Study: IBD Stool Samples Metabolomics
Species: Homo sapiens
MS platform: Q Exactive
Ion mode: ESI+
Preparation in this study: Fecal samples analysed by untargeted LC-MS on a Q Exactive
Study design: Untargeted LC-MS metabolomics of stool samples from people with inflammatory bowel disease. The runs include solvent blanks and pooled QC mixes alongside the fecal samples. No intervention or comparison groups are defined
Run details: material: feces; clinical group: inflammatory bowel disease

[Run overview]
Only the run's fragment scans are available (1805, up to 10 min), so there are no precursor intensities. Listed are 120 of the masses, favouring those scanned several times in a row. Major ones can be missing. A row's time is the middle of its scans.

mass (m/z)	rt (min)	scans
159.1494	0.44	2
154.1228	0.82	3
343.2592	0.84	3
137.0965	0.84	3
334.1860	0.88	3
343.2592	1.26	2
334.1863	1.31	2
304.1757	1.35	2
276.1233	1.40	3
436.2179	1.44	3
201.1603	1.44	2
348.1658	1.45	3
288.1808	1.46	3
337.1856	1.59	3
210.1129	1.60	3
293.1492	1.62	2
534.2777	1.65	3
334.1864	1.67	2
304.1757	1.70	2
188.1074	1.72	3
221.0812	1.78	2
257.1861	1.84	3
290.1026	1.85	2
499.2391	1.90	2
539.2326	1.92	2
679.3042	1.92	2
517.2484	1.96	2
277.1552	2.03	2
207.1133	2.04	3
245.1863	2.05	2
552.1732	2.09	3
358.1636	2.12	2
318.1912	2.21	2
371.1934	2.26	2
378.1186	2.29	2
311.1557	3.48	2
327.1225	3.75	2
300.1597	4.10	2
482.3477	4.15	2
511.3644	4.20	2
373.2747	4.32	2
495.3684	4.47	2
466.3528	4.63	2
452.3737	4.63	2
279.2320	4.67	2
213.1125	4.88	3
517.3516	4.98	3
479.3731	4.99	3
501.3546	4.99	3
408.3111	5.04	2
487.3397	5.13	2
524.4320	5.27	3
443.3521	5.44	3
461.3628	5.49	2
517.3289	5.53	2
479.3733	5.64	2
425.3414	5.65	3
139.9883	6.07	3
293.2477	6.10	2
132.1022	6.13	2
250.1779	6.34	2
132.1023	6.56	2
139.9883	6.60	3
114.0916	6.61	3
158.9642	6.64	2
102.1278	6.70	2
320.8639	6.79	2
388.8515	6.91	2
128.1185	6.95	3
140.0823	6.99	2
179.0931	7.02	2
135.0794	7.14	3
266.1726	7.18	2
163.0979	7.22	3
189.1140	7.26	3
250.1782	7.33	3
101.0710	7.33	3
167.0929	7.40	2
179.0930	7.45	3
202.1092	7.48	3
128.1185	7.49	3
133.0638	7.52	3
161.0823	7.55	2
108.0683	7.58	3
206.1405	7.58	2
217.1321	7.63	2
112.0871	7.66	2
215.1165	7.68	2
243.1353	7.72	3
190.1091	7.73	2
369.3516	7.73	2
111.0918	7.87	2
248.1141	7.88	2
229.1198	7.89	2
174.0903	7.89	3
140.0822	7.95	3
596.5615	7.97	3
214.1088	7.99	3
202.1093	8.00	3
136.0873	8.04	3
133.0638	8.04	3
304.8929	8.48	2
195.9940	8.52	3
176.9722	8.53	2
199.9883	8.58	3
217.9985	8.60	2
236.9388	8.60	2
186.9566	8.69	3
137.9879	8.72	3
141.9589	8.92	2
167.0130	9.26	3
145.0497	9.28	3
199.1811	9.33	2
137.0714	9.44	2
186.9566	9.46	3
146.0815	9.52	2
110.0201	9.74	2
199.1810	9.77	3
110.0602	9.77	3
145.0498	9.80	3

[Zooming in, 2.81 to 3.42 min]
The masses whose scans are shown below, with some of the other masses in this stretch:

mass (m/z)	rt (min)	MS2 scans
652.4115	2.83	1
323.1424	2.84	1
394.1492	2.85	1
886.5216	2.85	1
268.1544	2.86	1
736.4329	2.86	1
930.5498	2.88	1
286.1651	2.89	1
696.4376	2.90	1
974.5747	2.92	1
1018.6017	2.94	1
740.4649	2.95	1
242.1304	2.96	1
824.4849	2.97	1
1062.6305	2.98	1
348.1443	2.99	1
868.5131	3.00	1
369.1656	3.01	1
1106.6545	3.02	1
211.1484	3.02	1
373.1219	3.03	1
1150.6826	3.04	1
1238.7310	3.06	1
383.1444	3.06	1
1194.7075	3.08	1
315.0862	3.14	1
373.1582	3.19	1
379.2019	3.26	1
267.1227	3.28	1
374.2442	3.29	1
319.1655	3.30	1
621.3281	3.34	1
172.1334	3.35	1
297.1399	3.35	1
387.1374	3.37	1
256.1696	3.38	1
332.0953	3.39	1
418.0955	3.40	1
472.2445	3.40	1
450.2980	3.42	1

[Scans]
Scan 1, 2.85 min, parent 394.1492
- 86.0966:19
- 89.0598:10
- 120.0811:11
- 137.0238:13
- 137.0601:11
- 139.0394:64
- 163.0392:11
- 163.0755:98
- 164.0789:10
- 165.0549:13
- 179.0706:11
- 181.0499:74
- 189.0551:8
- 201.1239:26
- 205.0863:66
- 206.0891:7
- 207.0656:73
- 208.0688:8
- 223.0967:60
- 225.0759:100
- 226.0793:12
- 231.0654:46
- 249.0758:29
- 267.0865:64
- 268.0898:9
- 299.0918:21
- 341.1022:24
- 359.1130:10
Likely formula C19H20O8 ([M+NH4]+, ion C19H24NO8+). (p = 0.95).
Peaks:
- 89.0598: C4H9O2+
- 137.0238: C7H5O3+
- 137.0601: C8H9O2+
- 139.0394: C7H7O3+
- 163.0392: C9H7O3+
- 163.0755: C10H11O2+
- 165.0549: C9H9O3+
- 179.0706: C10H11O3+
- 181.0499: C9H9O4+
- 189.0551: C11H9O3+
- 205.0863: C12H13O3+
- 207.0656: C11H11O4+
- 223.0967: C12H15O4+
- 225.0759: C11H13O5+
- 231.0654: C13H11O4+
- 249.0758: C13H13O5+
- 267.0865: C13H15O6+
- 299.0918: C17H15O5+
- 341.1022: C19H17O6+
- 359.1130: C19H19O7+

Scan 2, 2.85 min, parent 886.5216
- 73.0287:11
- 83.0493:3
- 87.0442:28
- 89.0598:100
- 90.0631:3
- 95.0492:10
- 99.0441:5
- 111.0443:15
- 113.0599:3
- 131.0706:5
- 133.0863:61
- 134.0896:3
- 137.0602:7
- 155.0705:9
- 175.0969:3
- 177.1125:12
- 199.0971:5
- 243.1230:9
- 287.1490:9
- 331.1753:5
By mass alone: 155.0705 C8H11O3+, 137.0602 C8H9O2+, 133.0863 C6H13O3+, 111.0443 C6H7O2+, 95.0492 C6H7O+, 89.0598 C4H9O2+, 87.0442 C4H7O2+, 73.0287 C3H5O2+. Possible markers: 133.0863 (polyethylene glycol unit), 89.0598 (polyethylene glycol unit).

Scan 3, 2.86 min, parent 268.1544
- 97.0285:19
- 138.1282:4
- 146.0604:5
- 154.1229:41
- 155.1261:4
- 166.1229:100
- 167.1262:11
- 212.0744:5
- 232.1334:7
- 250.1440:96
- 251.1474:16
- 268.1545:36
The ion is C14H22NO4+. (p = 0.99).
Peaks:
- 97.0285: C5H5O2+
- 146.0604: C9H8NO+
- 154.1229: C9H16NO+
- 166.1229: C10H16NO+
- 232.1334: C14H18NO2+
- 250.1440: C14H20NO3+
- 268.1545: precursor

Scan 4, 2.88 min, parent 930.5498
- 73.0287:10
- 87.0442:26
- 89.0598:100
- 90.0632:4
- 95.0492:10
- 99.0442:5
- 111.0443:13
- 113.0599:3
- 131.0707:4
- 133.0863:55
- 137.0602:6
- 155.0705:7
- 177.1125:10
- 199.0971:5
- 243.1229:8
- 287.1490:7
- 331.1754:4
Likely formula C21H36N4O7 ([2M+NH4]+, ion C42H76N9O14+). This ion alone may not settle the call. (p = 0.72).
Peaks:
- 73.0287: C3H5O2+
- 87.0442: C4H7O2+
- 89.0598: C4H9O2+
- 95.0492: C6H7O+
- 99.0442: C5H7O2+
- 111.0443: C6H7O2+
- 131.0707: C6H11O3+
- 133.0863: C6H13O3+
- 137.0602: C8H9O2+
- 155.0705: C8H11O3+
- 177.1125: C8H17O4+
- 199.0971: C10H15O4+
- 243.1229: C12H19O5+
- 287.1490: C14H23O6+
- 331.1754: C16H27O7+

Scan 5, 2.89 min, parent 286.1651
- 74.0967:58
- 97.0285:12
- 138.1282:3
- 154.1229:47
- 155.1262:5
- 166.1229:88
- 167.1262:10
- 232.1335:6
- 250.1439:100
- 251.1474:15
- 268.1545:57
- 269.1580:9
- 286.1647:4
Likely formula C14H23NO5 ([M+H]+, ion C14H24NO5+). (p = 0.96).
Peaks:
- 74.0967: C4H12N+
- 97.0285: C5H5O2+
- 154.1229: C9H16NO+
- 166.1229: C10H16NO+
- 232.1335: C14H18NO2+
- 250.1439: C14H20NO3+
- 268.1545: C14H22NO4+
- 286.1647: precursor

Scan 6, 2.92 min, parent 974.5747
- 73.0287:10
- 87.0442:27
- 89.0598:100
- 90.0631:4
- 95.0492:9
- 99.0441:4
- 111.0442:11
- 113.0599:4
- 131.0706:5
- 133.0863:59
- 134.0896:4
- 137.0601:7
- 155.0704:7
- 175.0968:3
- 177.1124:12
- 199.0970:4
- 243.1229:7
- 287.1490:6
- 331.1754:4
By mass alone: 155.0704 C8H11O3+, 137.0601 C8H9O2+, 133.0863 C6H13O3+, 111.0442 C6H7O2+, 95.0492 C6H7O+, 89.0598 C4H9O2+, 87.0442 C4H7O2+, 73.0287 C3H5O2+. Possible markers: 133.0863 (polyethylene glycol unit), 89.0598 (polyethylene glycol unit).

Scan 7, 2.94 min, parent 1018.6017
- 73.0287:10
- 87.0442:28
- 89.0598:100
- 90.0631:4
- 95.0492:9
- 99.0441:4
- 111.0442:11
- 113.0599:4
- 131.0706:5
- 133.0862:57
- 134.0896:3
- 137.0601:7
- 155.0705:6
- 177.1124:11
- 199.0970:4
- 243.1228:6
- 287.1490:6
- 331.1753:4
By mass alone: 155.0705 C8H11O3+, 137.0601 C8H9O2+, 133.0862 C6H13O3+, 131.0706 C6H11O3+, 111.0442 C6H7O2+, 95.0492 C6H7O+, 89.0598 C4H9O2+, 87.0442 C4H7O2+, 73.0287 C3H5O2+. Possible markers: 133.0862 (polyethylene glycol unit), 89.0598 (polyethylene glycol unit).

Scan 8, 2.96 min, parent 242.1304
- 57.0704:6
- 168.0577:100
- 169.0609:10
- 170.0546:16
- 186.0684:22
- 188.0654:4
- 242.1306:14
[M+H]+ of C13H20ClNO: threo-Dihydrobupropion, CC(NC(C)(C)C)C(O)c1cccc(Cl)c1. (p = 0.96). Class: Benzene and substituted derivatives.
Peaks:
- 57.0704: C4H9+ (*C(C)(C)C)
- 168.0577: C9H11ClN+
- 186.0684: C9H13ClNO+ (*NC(C)C(O)c1cccc(Cl)c1)
- 242.1306: precursor
Possible structures for C13H20ClNO [M+H]+ (probability):
- 96% threo-Dihydrobupropion, CC(NC(C)(C)C)C(O)c1cccc(Cl)c1
- 4% other

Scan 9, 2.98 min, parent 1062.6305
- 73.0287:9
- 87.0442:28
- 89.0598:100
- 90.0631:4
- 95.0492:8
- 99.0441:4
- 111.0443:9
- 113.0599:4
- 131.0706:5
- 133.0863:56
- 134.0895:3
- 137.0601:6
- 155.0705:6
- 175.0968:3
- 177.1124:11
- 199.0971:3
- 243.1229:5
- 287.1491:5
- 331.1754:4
By mass alone: 155.0705 C8H11O3+, 137.0601 C8H9O2+, 133.0863 C6H13O3+, 111.0443 C6H7O2+, 95.0492 C6H7O+, 89.0598 C4H9O2+, 87.0442 C4H7O2+, 73.0287 C3H5O2+. Possible markers: 133.0863 (polyethylene glycol unit), 89.0598 (polyethylene glycol unit).

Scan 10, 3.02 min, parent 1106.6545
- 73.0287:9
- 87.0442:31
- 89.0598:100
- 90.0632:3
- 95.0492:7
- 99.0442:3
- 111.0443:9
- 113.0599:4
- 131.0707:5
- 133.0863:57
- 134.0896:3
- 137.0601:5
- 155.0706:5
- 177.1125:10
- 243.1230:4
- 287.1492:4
By mass alone: 155.0706 C8H11O3+, 137.0601 C8H9O2+, 133.0863 C6H13O3+, 131.0707 C6H11O3+, 111.0443 C6H7O2+, 95.0492 C6H7O+, 89.0598 C4H9O2+, 87.0442 C4H7O2+, 73.0287 C3H5O2+. Possible markers: 133.0863 (polyethylene glycol unit), 89.0598 (polyethylene glycol unit).

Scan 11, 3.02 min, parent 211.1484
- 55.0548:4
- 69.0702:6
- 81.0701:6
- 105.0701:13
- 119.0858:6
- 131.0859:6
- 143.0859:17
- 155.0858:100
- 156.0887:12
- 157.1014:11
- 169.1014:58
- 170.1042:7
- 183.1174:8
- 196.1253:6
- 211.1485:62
The ion is C16H19+. (p = 0.99).
Peaks:
- 69.0702: C5H9+
- 81.0701: C6H9+
- 105.0701: C8H9+
- 119.0858: C9H11+
- 131.0859: C10H11+
- 143.0859: C11H11+
- 155.0858: C12H11+
- 157.1014: C12H13+
- 169.1014: C13H13+
- 183.1174: C14H15+
- 211.1485: precursor
Possible structures for C16H20O [M+H-H2O]+ (probability):
- 12% 13-methyl-4,4-bisnor-8,11,13-podocarpatrien-3-one, Cc1ccc2c(c1)CCC1CC(=O)CCC21C
- 88% other

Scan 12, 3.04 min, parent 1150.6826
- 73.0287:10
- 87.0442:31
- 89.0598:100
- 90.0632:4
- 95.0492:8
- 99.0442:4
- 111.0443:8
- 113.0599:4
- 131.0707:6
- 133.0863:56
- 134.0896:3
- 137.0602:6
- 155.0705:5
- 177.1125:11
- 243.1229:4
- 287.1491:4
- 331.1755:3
By mass alone: 155.0705 C8H11O3+, 137.0602 C8H9O2+, 133.0863 C6H13O3+, 131.0707 C6H11O3+, 111.0443 C6H7O2+, 95.0492 C6H7O+, 89.0598 C4H9O2+, 87.0442 C4H7O2+, 73.0287 C3H5O2+. Possible markers: 133.0863 (polyethylene glycol unit), 89.0598 (polyethylene glycol unit).

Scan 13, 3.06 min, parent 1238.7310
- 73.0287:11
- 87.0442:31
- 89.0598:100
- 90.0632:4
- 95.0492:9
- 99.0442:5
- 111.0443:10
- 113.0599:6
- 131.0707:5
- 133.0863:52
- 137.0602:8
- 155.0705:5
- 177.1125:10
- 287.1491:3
By mass alone: 155.0705 C8H11O3+, 137.0602 C8H9O2+, 133.0863 C6H13O3+, 131.0707 C6H11O3+, 113.0599 C6H9O2+, 111.0443 C6H7O2+, 95.0492 C6H7O+, 89.0598 C4H9O2+, 87.0442 C4H7O2+, 73.0287 C3H5O2+. Possible markers: 133.0863 (polyethylene glycol unit), 89.0598 (polyethylene glycol unit).

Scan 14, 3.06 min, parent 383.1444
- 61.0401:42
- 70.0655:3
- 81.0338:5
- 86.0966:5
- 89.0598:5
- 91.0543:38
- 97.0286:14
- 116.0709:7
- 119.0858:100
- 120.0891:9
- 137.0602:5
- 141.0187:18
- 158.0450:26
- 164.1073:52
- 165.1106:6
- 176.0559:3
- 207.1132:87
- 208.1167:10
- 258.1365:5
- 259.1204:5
Neutral losses: C6H8O6 to 207.1132. By mass alone: 164.1073 C10H14NO+, 158.0450 C6H8NO4+, 141.0187 C6H5O4+, 119.0858 C9H11+, 116.0709 C5H10NO2+, 97.0286 C5H5O2+, 91.0543 C7H7+, 86.0966 C5H12N+. Possible markers: 91.0543 (benzyl or tropylium). Candidate ion formulas, none certain: C17H23N2O8+, score 0.31.

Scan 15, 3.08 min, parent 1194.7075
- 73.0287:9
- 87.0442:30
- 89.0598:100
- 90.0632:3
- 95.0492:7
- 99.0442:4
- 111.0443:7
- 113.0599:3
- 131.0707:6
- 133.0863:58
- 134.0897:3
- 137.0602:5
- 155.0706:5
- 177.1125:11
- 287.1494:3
By mass alone: 137.0602 C8H9O2+, 133.0863 C6H13O3+, 131.0707 C6H11O3+, 111.0443 C6H7O2+, 95.0492 C6H7O+, 89.0598 C4H9O2+, 87.0442 C4H7O2+, 73.0287 C3H5O2+. Possible markers: 133.0863 (polyethylene glycol unit), 89.0598 (polyethylene glycol unit).

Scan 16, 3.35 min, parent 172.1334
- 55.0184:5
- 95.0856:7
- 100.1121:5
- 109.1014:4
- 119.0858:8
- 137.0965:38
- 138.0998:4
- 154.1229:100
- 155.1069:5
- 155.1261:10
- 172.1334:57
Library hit: gabapentin; C9H17NO2; [M+H]+; C(=O)(O)CC1(CN)CCCCC1. Belongs to Carboxylic acids and derivatives.
Peaks:
- 55.0184: C3H3O+
- 95.0856: C7H11+
- 109.1014: C8H13+
- 119.0858: C9H11+
- 137.0965: C9H13O+
- 154.1229: C9H16NO+
- 155.1069: C9H15O2+
- 172.1334: precursor

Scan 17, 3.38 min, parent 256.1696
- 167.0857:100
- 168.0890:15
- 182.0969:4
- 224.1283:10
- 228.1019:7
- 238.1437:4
The ion is C17H22NO+. (p = 0.99). Class: Benzene and substituted derivatives.
Peaks:
- 167.0857: C13H11+
- 182.0969: C13H12N+

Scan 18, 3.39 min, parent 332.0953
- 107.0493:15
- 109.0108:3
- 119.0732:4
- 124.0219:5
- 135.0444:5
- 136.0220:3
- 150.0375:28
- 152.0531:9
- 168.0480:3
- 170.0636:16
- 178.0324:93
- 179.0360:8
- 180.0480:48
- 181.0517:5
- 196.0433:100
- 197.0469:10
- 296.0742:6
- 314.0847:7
Likely formula C17H17NO4S ([M+H]+, ion C17H18NO4S+). (p = 1.00). Class: Benzothiazepines.
Peaks:
- 107.0493: C7H7O+
- 124.0219: C6H6NS+
- 135.0444: C8H7O2+
- 150.0375: C8H8NS+
- 152.0531: C8H10NS+
- 170.0636: C8H12NOS+
- 178.0324: C9H8NOS+
- 180.0480: C9H10NOS+
- 196.0433: C9H10NO2S+
- 296.0742: C17H14NO2S+
- 314.0847: C17H16NO3S+
Possible structures for C17H17NO4S [M+H]+ (probability):
- 19% O=C1C(O)C(c2ccc(O)cc2)Sc2ccccc2N1CCO (in silico)
- 3% O=C1C(O)C(c2ccccc2O)Sc2ccccc2N1CCO (in silico)
- 78% other

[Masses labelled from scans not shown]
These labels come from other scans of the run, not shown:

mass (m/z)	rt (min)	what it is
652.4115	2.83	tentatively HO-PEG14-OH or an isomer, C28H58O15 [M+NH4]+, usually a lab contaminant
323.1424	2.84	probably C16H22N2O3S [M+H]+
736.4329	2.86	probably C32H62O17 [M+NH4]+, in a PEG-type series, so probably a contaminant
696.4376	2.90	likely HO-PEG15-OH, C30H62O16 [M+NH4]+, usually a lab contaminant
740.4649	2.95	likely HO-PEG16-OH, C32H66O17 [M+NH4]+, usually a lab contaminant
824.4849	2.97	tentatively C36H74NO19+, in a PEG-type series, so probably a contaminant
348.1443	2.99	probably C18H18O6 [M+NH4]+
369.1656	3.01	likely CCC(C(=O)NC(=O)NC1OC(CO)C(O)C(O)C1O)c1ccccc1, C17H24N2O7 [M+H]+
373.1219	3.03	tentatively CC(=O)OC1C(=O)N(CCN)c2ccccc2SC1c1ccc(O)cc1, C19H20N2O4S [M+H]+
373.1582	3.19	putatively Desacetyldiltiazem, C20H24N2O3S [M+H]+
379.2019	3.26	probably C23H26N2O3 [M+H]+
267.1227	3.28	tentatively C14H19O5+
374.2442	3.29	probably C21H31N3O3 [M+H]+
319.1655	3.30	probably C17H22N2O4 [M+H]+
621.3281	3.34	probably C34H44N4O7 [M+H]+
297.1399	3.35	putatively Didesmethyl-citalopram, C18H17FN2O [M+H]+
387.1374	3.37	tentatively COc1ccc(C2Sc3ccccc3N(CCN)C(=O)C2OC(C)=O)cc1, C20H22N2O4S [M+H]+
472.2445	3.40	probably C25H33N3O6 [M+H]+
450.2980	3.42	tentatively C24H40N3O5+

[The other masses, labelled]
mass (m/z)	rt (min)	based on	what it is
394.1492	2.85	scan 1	probably C19H20O8 [M+NH4]+
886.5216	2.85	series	likely a PEG-type polymer or detergent, one of a series 44.026 Da apart in neutral mass
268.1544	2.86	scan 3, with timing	probably [M+H-H2O]+ of the molecule that gives 286.1651 (C14H23NO5)
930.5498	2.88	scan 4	probably C21H36N4O7 [2M+NH4]+
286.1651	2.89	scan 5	probably C14H23NO5 [M+H]+
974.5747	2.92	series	likely a PEG-type polymer or detergent, one of a series 44.026 Da apart in neutral mass
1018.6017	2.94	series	likely a PEG-type polymer or detergent, one of a series 44.026 Da apart in neutral mass
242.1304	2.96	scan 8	threo-Dihydrobupropion, C13H20ClNO [M+H]+
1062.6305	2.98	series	likely a PEG-type polymer or detergent, one of a series 44.026 Da apart in neutral mass
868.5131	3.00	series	likely a PEG-type polymer or detergent, one of a series 44.026 Da apart in neutral mass
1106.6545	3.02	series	likely a PEG-type polymer or detergent, one of a series 44.026 Da apart in neutral mass
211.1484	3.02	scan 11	C16H19+
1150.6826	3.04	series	likely a PEG-type polymer or detergent, one of a series 44.026 Da apart in neutral mass
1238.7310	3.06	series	likely a PEG-type polymer or detergent, one of a series 44.026 Da apart in neutral mass
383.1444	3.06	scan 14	unknown
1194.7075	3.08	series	likely a PEG-type polymer or detergent, one of a series 44.026 Da apart in neutral mass
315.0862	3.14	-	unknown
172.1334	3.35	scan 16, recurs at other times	putatively gabapentin, C9H17NO2 [M+H]+ (perhaps background, or a peak's tail)
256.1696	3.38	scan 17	C17H22NO+
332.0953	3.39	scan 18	probably C17H17NO4S [M+H]+
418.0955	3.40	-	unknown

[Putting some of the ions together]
- At 2.89 min, 2 masses probably come from one molecule, C14H23NO5: 286.1651 [M+H]+ and 268.1544 [M+H-H2O]+.